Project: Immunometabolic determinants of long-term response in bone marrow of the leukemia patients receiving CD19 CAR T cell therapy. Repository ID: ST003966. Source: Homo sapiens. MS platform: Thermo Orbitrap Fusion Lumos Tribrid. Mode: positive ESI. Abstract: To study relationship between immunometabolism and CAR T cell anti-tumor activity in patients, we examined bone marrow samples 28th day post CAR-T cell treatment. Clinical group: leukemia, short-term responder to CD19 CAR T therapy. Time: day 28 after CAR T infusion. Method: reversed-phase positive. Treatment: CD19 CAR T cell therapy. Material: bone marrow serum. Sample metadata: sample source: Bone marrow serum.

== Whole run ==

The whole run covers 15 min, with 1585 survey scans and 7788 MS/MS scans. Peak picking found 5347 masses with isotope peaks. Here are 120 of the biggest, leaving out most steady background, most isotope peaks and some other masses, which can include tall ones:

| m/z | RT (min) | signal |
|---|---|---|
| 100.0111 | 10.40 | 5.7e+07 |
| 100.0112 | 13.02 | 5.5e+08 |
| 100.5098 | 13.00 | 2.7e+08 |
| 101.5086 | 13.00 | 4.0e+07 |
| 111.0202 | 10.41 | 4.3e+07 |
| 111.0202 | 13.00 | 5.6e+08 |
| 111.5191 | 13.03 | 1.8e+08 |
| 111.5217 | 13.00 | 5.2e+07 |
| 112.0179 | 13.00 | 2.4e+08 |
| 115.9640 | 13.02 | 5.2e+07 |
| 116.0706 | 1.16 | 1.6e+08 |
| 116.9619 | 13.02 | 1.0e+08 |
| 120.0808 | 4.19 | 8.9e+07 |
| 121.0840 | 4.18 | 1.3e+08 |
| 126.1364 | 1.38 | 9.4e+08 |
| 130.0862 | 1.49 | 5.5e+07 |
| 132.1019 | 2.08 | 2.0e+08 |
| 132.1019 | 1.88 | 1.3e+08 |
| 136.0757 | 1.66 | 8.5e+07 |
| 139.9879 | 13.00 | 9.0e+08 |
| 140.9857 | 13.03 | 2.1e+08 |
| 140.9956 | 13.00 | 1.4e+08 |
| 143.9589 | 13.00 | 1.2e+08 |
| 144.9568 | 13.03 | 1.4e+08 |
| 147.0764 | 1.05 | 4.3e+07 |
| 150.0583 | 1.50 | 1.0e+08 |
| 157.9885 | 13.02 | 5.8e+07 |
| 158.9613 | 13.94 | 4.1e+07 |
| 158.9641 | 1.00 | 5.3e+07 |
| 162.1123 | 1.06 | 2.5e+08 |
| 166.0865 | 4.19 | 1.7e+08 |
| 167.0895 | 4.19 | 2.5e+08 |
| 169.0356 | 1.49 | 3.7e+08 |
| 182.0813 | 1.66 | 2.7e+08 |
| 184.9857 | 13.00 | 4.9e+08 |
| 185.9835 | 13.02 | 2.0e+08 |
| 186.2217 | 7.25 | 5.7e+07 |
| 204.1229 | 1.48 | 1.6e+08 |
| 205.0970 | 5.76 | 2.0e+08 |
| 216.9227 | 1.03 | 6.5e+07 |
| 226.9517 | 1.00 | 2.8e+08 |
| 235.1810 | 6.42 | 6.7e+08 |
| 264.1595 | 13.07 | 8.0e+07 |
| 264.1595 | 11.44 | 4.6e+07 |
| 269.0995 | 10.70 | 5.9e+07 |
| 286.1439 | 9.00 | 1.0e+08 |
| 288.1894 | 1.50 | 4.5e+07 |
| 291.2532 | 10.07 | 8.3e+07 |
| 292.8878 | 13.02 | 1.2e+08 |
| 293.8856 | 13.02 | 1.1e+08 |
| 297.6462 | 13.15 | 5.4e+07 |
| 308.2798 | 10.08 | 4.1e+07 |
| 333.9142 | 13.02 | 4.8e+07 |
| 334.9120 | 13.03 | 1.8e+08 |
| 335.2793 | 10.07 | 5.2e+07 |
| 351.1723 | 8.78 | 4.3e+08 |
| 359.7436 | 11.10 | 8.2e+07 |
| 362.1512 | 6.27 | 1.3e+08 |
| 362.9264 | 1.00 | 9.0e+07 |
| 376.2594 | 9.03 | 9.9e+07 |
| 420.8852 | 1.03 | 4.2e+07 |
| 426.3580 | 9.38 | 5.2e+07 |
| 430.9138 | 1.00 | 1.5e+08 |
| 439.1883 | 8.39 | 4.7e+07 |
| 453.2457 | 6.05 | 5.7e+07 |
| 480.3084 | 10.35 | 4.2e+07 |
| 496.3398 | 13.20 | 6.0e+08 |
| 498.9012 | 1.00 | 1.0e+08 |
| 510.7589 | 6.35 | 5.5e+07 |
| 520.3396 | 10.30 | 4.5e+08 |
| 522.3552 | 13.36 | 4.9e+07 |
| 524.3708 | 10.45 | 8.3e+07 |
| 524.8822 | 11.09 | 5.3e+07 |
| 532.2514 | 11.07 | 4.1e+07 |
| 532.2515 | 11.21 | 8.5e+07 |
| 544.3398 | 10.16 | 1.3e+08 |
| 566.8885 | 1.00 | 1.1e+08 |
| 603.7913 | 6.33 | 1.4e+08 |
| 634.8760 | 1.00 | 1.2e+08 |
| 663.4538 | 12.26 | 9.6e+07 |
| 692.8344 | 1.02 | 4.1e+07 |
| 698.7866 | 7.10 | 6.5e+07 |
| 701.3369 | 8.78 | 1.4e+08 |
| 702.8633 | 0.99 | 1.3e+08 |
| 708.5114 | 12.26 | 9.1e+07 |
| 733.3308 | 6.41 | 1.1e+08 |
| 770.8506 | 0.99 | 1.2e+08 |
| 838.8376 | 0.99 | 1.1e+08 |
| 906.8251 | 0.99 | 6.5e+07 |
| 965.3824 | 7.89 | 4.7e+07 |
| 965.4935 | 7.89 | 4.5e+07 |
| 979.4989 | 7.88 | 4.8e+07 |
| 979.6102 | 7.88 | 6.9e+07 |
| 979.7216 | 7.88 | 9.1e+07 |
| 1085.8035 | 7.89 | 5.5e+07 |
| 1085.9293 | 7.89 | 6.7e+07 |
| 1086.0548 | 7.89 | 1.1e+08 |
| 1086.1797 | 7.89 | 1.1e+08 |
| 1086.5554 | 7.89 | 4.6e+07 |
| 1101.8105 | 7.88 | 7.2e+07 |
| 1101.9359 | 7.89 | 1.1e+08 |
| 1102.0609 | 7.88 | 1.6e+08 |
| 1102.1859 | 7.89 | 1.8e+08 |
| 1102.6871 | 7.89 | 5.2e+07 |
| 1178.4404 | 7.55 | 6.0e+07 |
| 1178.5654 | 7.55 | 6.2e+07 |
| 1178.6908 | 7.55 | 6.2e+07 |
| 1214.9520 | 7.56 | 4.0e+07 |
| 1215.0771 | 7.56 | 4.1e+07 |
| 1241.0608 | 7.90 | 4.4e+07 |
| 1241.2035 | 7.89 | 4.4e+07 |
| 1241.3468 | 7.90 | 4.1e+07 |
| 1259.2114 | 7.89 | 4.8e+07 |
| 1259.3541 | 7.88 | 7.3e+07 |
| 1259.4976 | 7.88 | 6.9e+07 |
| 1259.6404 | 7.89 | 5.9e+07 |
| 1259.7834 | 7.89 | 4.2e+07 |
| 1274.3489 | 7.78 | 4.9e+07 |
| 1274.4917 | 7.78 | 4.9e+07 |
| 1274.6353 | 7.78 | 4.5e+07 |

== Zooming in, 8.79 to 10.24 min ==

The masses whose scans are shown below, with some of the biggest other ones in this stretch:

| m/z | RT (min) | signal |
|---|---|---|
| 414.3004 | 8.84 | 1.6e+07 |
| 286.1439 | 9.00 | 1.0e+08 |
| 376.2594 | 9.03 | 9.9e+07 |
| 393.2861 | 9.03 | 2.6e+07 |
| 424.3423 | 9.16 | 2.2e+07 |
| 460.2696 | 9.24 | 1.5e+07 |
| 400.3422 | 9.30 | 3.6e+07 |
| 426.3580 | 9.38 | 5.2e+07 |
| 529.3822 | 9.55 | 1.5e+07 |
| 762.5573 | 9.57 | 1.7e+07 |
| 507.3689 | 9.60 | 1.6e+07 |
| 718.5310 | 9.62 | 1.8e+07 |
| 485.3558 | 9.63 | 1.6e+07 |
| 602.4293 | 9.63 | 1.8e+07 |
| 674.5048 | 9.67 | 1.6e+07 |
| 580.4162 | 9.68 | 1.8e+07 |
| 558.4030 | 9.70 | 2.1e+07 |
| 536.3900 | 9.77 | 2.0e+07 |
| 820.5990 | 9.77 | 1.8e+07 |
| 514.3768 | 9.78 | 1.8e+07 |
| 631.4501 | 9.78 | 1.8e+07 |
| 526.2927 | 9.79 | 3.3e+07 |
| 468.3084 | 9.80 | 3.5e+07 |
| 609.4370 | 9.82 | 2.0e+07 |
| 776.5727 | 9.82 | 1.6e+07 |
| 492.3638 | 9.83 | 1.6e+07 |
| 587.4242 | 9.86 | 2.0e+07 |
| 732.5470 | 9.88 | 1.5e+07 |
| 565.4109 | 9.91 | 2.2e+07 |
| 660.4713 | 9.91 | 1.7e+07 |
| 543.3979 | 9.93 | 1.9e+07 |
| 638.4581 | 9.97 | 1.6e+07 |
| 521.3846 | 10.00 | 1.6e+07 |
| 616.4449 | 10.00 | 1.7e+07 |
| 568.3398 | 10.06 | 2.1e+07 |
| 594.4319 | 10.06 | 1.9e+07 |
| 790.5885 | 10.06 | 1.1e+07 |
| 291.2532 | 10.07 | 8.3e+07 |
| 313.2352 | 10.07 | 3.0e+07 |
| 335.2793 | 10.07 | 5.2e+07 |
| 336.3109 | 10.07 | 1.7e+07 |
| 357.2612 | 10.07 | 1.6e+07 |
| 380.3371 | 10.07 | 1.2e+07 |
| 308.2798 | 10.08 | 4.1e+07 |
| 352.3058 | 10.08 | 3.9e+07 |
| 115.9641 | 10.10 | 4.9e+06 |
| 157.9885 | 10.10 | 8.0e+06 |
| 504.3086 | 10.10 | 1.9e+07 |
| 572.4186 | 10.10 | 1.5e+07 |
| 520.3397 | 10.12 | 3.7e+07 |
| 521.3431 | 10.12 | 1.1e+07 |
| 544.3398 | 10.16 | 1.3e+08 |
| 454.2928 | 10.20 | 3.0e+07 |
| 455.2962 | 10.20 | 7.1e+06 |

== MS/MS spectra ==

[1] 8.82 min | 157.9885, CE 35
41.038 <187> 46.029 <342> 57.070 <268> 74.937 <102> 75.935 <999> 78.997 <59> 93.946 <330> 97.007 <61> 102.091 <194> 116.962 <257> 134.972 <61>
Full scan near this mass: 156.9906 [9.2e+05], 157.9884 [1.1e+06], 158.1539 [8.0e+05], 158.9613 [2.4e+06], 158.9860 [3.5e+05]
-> Reads as inorganic or metal-containing ion. A better scan would help confirm this.

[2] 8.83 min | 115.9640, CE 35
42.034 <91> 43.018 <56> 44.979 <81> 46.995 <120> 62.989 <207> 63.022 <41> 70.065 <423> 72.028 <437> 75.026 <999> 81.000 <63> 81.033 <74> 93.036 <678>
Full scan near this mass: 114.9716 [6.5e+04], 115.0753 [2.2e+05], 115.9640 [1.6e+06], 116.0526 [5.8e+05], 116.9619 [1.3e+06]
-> No annotation.

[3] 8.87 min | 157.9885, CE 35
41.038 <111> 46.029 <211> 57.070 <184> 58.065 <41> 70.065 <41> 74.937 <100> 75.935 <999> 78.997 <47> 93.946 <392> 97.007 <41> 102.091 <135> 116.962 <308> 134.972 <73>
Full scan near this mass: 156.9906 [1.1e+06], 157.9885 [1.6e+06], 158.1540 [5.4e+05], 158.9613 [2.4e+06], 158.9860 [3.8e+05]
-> Reads as inorganic or metal-containing ion.

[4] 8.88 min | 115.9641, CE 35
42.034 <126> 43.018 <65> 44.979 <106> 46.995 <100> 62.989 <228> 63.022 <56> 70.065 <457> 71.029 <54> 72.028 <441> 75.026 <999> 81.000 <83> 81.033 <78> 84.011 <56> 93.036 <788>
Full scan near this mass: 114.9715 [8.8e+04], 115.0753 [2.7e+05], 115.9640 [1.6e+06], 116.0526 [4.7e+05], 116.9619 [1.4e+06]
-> No confident match or formula.

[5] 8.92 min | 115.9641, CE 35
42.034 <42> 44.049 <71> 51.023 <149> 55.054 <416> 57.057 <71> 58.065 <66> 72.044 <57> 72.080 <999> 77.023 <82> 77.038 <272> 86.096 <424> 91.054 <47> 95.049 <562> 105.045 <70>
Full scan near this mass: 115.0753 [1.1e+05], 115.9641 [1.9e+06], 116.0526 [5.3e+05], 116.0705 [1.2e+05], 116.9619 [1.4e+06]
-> No annotation.

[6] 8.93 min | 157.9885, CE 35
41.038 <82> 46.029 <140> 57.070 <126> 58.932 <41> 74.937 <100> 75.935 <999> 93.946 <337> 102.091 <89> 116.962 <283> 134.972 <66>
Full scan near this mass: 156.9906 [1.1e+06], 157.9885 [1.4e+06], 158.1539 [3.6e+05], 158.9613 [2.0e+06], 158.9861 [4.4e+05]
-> Reads as inorganic or metal-containing ion.

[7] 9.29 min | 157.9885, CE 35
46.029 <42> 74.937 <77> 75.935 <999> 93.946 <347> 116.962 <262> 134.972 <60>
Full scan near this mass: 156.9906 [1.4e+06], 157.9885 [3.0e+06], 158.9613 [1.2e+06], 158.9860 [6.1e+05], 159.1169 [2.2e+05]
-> Reads as inorganic or metal-containing ion.

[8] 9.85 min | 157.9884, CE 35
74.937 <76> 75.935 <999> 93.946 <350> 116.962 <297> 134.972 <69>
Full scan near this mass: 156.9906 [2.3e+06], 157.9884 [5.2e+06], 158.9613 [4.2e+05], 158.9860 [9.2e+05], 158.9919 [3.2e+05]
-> Reads as inorganic or metal-containing ion.

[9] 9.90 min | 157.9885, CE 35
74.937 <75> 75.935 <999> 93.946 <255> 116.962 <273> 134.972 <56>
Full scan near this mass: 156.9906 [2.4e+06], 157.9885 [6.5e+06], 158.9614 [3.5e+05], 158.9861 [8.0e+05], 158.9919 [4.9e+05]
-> Reads as inorganic or metal-containing ion.

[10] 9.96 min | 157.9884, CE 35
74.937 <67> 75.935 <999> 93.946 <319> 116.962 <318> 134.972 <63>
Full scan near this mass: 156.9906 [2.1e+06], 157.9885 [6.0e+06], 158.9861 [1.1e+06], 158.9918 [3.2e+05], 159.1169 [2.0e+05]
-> Reads as inorganic or metal-containing ion.

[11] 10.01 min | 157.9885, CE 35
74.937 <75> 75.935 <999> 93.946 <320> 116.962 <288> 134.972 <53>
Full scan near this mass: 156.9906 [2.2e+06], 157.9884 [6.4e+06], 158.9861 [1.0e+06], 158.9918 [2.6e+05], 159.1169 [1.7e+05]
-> Reads as inorganic or metal-containing ion.

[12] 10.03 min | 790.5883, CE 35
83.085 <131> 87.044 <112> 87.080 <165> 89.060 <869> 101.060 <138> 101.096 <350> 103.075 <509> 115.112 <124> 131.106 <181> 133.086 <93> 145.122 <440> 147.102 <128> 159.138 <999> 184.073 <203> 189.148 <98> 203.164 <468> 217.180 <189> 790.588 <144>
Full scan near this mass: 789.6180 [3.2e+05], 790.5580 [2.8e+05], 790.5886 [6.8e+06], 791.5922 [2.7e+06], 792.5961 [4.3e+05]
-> Tentative composition C39H84NO14+. The call may need more than this one scan.
Structure candidates for C39H80O14 [M+NH4]+, most likely first:
  0.19 CCCCCCCCCCCCCOCCOCCOCCOCCOCCOCCOCCOCCOCCOCCOCCOCCOCCO
  0.03 CC(C)CCCCCCCCCCOCCOCCOCCOCCOCCOCCOCCOCCOCCOCCOCCOCCOCCO
  0.78 other
Peak assignments:
  790.588 precursor
  217.180 C12H25O3+
  203.164 C11H23O3+
  189.148 C10H21O3+
  159.138 C9H19O2+
  147.102 C7H15O3+
  145.122 C8H17O2+
  133.086 C6H13O3+
  131.106 C7H15O2+
  115.112 C7H15O+
  103.075 C5H11O2+
  101.096 C6H13O+
  101.060 C5H9O2+
  89.060 C4H9O2+
  87.080 C5H11O+
  87.044 C4H7O2+
  83.085 C6H11+

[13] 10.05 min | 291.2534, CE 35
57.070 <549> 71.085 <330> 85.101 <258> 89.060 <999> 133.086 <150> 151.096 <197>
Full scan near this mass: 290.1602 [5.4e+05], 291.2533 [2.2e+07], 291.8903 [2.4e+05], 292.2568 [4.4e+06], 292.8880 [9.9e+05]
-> Tentatively 2-[2-(2-decoxyethoxy)ethoxy]ethanol, CCCCCCCCCCOCCOCCOCCO or a related isomer (C16H34O4, [M+H]+). Class: Organooxygen compounds.
Structure candidates for C16H34O4 [M+H]+, most likely first:
  0.46 2-[2-(2-decoxyethoxy)ethoxy]ethanol, CCCCCCCCCCOCCOCCOCCO
  0.04 2-[2-(2-decan-2-yloxyethoxy)ethoxy]ethanol, CCCCCCCCC(C)OCCOCCOCCO
  0.50 other
Peak assignments:
  151.096 C6H15O4+
  85.101 C6H13+
  71.085 C5H11+
  57.070 C4H9+

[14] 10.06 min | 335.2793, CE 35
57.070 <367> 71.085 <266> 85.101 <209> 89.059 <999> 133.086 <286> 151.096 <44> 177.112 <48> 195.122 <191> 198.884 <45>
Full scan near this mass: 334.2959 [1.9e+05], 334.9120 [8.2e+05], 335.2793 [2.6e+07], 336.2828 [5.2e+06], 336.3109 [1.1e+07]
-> Tentatively 2-[2-[2-(2-decoxyethoxy)ethoxy]ethoxy]ethanol, CCCCCCCCCCOCCOCCOCCOCCO or a related isomer (C18H38O5, [M+H]+). Class: Organooxygen compounds.
Structure candidates for C18H38O5 [M+H]+, most likely first:
  0.40 2-[2-[2-(2-decoxyethoxy)ethoxy]ethoxy]ethanol, CCCCCCCCCCOCCOCCOCCOCCO
  0.60 other
Peak assignments:
  195.122 C8H19O5+
  151.096 C6H15O4+
  85.101 C6H13+
  71.085 C5H11+
  57.070 C4H9+

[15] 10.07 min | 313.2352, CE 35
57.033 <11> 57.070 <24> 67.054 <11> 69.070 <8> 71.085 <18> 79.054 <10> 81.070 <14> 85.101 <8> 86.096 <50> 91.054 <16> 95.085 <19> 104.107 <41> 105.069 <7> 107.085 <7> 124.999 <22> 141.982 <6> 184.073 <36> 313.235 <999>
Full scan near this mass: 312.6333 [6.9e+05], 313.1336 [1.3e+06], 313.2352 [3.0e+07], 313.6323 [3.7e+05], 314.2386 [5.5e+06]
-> Comes out with scan 13, and together they fit one molecule, C16H34O4, as [M+H]+ there and [M+Na]+ here. Without that clue: Fragments with one fitting formula: 107.085 C8H11+, 105.069 C8H9+, 104.107 C5H14NO+, 95.085 C7H11+, 91.054 C7H7+, 86.096 C5H12N+, 85.101 C6H13+, 81.070 C6H9+, 79.054 C6H7+, 71.085 C5H11+, 69.070 C5H9+, 67.054 C5H7+, 57.070 C4H9+, 57.033 C3H5O+.

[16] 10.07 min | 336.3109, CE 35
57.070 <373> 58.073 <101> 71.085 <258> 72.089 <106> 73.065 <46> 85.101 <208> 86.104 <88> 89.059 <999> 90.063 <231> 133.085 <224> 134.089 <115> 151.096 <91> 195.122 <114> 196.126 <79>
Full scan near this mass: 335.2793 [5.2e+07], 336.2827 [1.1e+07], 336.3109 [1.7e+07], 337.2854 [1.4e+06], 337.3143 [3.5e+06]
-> [M+NH4]+ of C18H38O4; probably Triethylene Glycol Monododecyl Ether, CCCCCCCCCCCCOCCOCCOCCO or a near isomer. Class: Organooxygen compounds.
Peak assignments:
  151.096 C6H15O4+
  85.101 C6H13+
  73.065 C4H9O+
  71.085 C5H11+
  57.070 C4H9+

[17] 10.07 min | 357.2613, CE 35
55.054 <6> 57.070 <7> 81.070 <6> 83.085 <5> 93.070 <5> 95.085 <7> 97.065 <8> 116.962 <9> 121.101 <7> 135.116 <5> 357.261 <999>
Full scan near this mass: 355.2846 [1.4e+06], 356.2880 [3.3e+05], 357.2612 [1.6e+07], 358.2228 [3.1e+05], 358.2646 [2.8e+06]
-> Comes out with scan 14, and together they fit one molecule, C18H38O5, as [M+H]+ there and [M+Na]+ here. So this ion is probably C18H38NaO5+.
Peak assignments:
  357.261 precursor
  135.116 C10H15+
  121.101 C9H13+
  97.065 C6H9O+
  95.085 C7H11+
  93.070 C7H9+
  83.085 C6H11+
  81.070 C6H9+
  57.070 C4H9+
  55.054 C4H7+

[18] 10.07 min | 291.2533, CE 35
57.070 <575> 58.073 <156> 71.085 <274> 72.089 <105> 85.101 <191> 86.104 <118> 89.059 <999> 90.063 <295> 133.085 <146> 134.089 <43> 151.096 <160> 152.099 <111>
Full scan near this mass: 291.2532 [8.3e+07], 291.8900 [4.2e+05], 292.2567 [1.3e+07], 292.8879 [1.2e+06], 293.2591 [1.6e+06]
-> Tentatively 2-[2-(2-decoxyethoxy)ethoxy]ethanol, CCCCCCCCCCOCCOCCOCCO or a related isomer (C16H34O4, [M+H]+). Class: Organooxygen compounds.
Structure candidates for C16H34O4 [M+H]+, most likely first:
  0.45 2-[2-(2-decoxyethoxy)ethoxy]ethanol, CCCCCCCCCCOCCOCCOCCO
  0.04 2-[2-(2-decan-2-yloxyethoxy)ethoxy]ethanol, CCCCCCCCC(C)OCCOCCOCCO
  0.51 other
Peak assignments:
  151.096 C6H15O4+
  85.101 C6H13+
  71.085 C5H11+
  57.070 C4H9+

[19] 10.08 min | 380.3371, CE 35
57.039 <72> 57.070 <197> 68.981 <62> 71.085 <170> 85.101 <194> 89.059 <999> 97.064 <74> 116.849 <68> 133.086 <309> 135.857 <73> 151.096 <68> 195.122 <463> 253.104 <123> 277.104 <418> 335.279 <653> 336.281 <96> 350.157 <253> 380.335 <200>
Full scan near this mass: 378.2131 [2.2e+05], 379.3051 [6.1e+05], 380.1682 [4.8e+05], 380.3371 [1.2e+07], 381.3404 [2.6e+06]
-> [M+NH4]+ of C20H42O5; probably 3,6,9,12-Tetraoxatetracosan-1-ol, CCCCCCCCCCCCOCCOCCOCCOCCO or a near isomer. Class: Organooxygen compounds.
Peak assignments:
  380.335 precursor
  335.279 C18H39O5+ (loss of C2H7N)
  195.122 C8H19O5+
  151.096 C6H15O4+
  97.064 C6H9O+
  85.101 C6H13+
  71.085 C5H11+
  57.070 C4H9+

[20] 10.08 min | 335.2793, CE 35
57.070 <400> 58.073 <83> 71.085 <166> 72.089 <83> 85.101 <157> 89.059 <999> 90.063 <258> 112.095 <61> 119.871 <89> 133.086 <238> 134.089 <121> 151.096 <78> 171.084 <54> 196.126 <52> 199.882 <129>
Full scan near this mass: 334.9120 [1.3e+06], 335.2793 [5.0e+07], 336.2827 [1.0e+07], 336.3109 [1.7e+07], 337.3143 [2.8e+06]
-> Tentatively 2-[2-[2-(2-decoxyethoxy)ethoxy]ethoxy]ethanol, CCCCCCCCCCOCCOCCOCCOCCO or a related isomer (C18H38O5, [M+H]+). Class: Organooxygen compounds.
Structure candidates for C18H38O5 [M+H]+, most likely first:
  0.38 2-[2-[2-(2-decoxyethoxy)ethoxy]ethoxy]ethanol, CCCCCCCCCCOCCOCCOCCOCCO
  0.62 other
Peak assignments:
  151.096 C6H15O4+
  85.101 C6H13+
  71.085 C5H11+
  57.070 C4H9+

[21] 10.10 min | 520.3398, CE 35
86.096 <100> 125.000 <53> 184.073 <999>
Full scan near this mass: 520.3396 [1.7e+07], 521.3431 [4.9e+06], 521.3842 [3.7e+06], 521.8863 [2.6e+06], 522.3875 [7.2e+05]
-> Probably LPC 18:2, C26H50NO7P, as [M+H]+.
Peak assignments:
  184.073 C5H15NO4P+
  125.000 C2H6O4P+
  86.096 C5H12N+

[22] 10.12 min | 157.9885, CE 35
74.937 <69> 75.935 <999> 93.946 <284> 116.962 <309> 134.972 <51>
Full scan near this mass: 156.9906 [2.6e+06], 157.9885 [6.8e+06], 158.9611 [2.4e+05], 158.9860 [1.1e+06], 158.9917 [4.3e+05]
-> Reads as inorganic or metal-containing ion.

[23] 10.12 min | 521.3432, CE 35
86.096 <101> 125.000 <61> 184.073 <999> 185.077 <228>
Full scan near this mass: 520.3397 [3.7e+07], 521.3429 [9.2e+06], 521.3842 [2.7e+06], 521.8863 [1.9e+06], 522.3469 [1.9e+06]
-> Probably LPC 18:2, C26H50NO7P, as [M+H]+. The selected precursor is its M+1 isotope peak.

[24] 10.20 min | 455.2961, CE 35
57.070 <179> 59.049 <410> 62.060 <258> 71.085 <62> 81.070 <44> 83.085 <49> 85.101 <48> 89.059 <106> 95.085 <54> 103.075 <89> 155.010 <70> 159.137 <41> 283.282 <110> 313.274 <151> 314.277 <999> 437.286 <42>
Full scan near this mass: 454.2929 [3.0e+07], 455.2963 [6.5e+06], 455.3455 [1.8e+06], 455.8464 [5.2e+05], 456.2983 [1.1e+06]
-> Ion formula C21H45NO7P+; adduct and structure open. The selected precursor is its M+1 isotope peak.

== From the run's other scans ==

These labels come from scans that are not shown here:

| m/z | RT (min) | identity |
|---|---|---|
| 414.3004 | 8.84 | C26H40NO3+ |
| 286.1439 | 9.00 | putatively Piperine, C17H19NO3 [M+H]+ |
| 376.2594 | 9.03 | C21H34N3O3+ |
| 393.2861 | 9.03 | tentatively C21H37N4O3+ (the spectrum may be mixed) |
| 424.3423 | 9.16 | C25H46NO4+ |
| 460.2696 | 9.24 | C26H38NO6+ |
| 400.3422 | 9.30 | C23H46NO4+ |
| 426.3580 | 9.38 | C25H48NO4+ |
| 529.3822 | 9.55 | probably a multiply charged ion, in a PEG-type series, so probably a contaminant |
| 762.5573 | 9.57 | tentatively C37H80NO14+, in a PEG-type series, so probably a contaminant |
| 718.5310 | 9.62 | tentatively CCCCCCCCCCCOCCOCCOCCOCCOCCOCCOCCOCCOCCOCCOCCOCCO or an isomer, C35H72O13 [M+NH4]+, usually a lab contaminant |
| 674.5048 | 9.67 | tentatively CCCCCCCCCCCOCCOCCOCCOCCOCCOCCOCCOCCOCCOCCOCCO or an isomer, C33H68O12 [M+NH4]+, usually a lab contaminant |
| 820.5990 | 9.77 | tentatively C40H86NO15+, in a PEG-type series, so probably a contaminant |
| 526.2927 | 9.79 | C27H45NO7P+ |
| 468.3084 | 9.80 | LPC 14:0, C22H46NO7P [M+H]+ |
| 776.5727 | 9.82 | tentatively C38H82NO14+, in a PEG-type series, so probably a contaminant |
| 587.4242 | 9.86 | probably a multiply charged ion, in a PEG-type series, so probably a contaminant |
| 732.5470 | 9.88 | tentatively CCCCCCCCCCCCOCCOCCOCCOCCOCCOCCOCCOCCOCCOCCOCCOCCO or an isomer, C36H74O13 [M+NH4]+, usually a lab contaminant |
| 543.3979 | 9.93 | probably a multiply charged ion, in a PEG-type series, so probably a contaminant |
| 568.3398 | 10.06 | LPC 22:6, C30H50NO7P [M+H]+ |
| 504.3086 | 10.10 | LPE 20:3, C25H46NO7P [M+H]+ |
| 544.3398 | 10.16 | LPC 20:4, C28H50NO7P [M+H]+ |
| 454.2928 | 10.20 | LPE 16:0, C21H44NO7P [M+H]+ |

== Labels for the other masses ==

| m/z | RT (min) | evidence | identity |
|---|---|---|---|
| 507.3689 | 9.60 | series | likely an ethoxylated polymer, in a series 44.026 Da apart in neutral mass |
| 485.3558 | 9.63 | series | likely an ethoxylated polymer, in a series 44.026 Da apart in neutral mass |
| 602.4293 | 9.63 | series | likely an ethoxylated polymer, in a series 44.026 Da apart in neutral mass |
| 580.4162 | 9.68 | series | likely an ethoxylated polymer, in a series 44.026 Da apart in neutral mass |
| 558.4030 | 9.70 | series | likely an ethoxylated polymer, in a series 44.026 Da apart in neutral mass |
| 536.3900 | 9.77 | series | likely an ethoxylated polymer, in a series 44.026 Da apart in neutral mass |
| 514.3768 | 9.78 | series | likely an ethoxylated polymer, in a series 44.026 Da apart in neutral mass |
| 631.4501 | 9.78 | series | likely an ethoxylated polymer, in a series 44.026 Da apart in neutral mass |
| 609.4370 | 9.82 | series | likely an ethoxylated polymer, in a series 44.026 Da apart in neutral mass |
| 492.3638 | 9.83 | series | likely an ethoxylated polymer, in a series 44.026 Da apart in neutral mass |
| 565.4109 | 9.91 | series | likely an ethoxylated polymer, in a series 44.026 Da apart in neutral mass |
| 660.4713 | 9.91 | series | likely an ethoxylated polymer, in a series 44.026 Da apart in neutral mass |
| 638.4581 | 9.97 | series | likely an ethoxylated polymer, in a series 44.026 Da apart in neutral mass |
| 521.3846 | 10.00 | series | likely an ethoxylated polymer, in a series 44.026 Da apart in neutral mass |
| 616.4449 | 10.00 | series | likely an ethoxylated polymer, in a series 44.026 Da apart in neutral mass |
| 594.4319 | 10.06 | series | likely an ethoxylated polymer, in a series 44.026 Da apart in neutral mass |
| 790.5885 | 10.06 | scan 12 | tentatively C39H84NO14+ |
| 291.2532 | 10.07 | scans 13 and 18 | tentatively 2-[2-(2-decoxyethoxy)ethoxy]ethanol or an isomer, C16H34O4 [M+H]+, usually a lab contaminant |
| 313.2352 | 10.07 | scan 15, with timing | probably [M+Na]+ of the molecule that gives 291.2532 (tentatively 2-[2-(2-decoxyethoxy)ethoxy]ethanol or an isomer), usually a lab contaminant |
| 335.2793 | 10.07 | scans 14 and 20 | tentatively 2-[2-[2-(2-decoxyethoxy)ethoxy]ethoxy]ethanol or an isomer, C18H38O5 [M+H]+, usually a lab contaminant |
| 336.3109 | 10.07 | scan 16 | likely Triethylene Glycol Monododecyl Ether or an isomer, C18H38O4 [M+NH4]+, usually a lab contaminant |
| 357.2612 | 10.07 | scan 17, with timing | probably [M+Na]+ of the molecule that gives 335.2793 (C18H38O5), usually a lab contaminant |
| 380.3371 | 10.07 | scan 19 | likely 3,6,9,12-Tetraoxatetracosan-1-ol or an isomer, C20H42O5 [M+NH4]+, usually a lab contaminant |
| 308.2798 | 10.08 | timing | probably [M+NH4]+ of the molecule that gives 291.2532 (tentatively 2-[2-(2-decoxyethoxy)ethoxy]ethanol or an isomer), usually a lab contaminant |
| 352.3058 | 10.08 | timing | probably [M+NH4]+ of the molecule that gives 335.2793 (C18H38O5), usually a lab contaminant |
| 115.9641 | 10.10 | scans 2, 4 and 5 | unassigned |
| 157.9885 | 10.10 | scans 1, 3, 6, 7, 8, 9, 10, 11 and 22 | probably an inorganic or metal-containing ion |
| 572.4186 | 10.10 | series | likely an ethoxylated polymer, in a series 44.026 Da apart in neutral mass |
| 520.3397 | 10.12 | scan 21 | likely LPC 18:2, C26H50NO7P [M+H]+ |
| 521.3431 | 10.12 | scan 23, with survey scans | probably an isotope peak of 520.3397 |
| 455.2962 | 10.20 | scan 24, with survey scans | probably an isotope peak of 454.2928 |

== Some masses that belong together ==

- At 10.07 min, 3 masses probably come from one molecule, tentatively 2-[2-(2-decoxyethoxy)ethoxy]ethanol or an isomer (C16H34O4), usually a lab contaminant: 291.2532 [M+H]+, 313.2352 [M+Na]+ and 308.2798 [M+NH4]+.
- At 10.07 min, 3 masses probably come from one molecule, tentatively 2-[2-[2-(2-decoxyethoxy)ethoxy]ethoxy]ethanol or an isomer (C18H38O5), usually a lab contaminant: 335.2793 [M+H]+, 357.2612 [M+Na]+ and 352.3058 [M+NH4]+.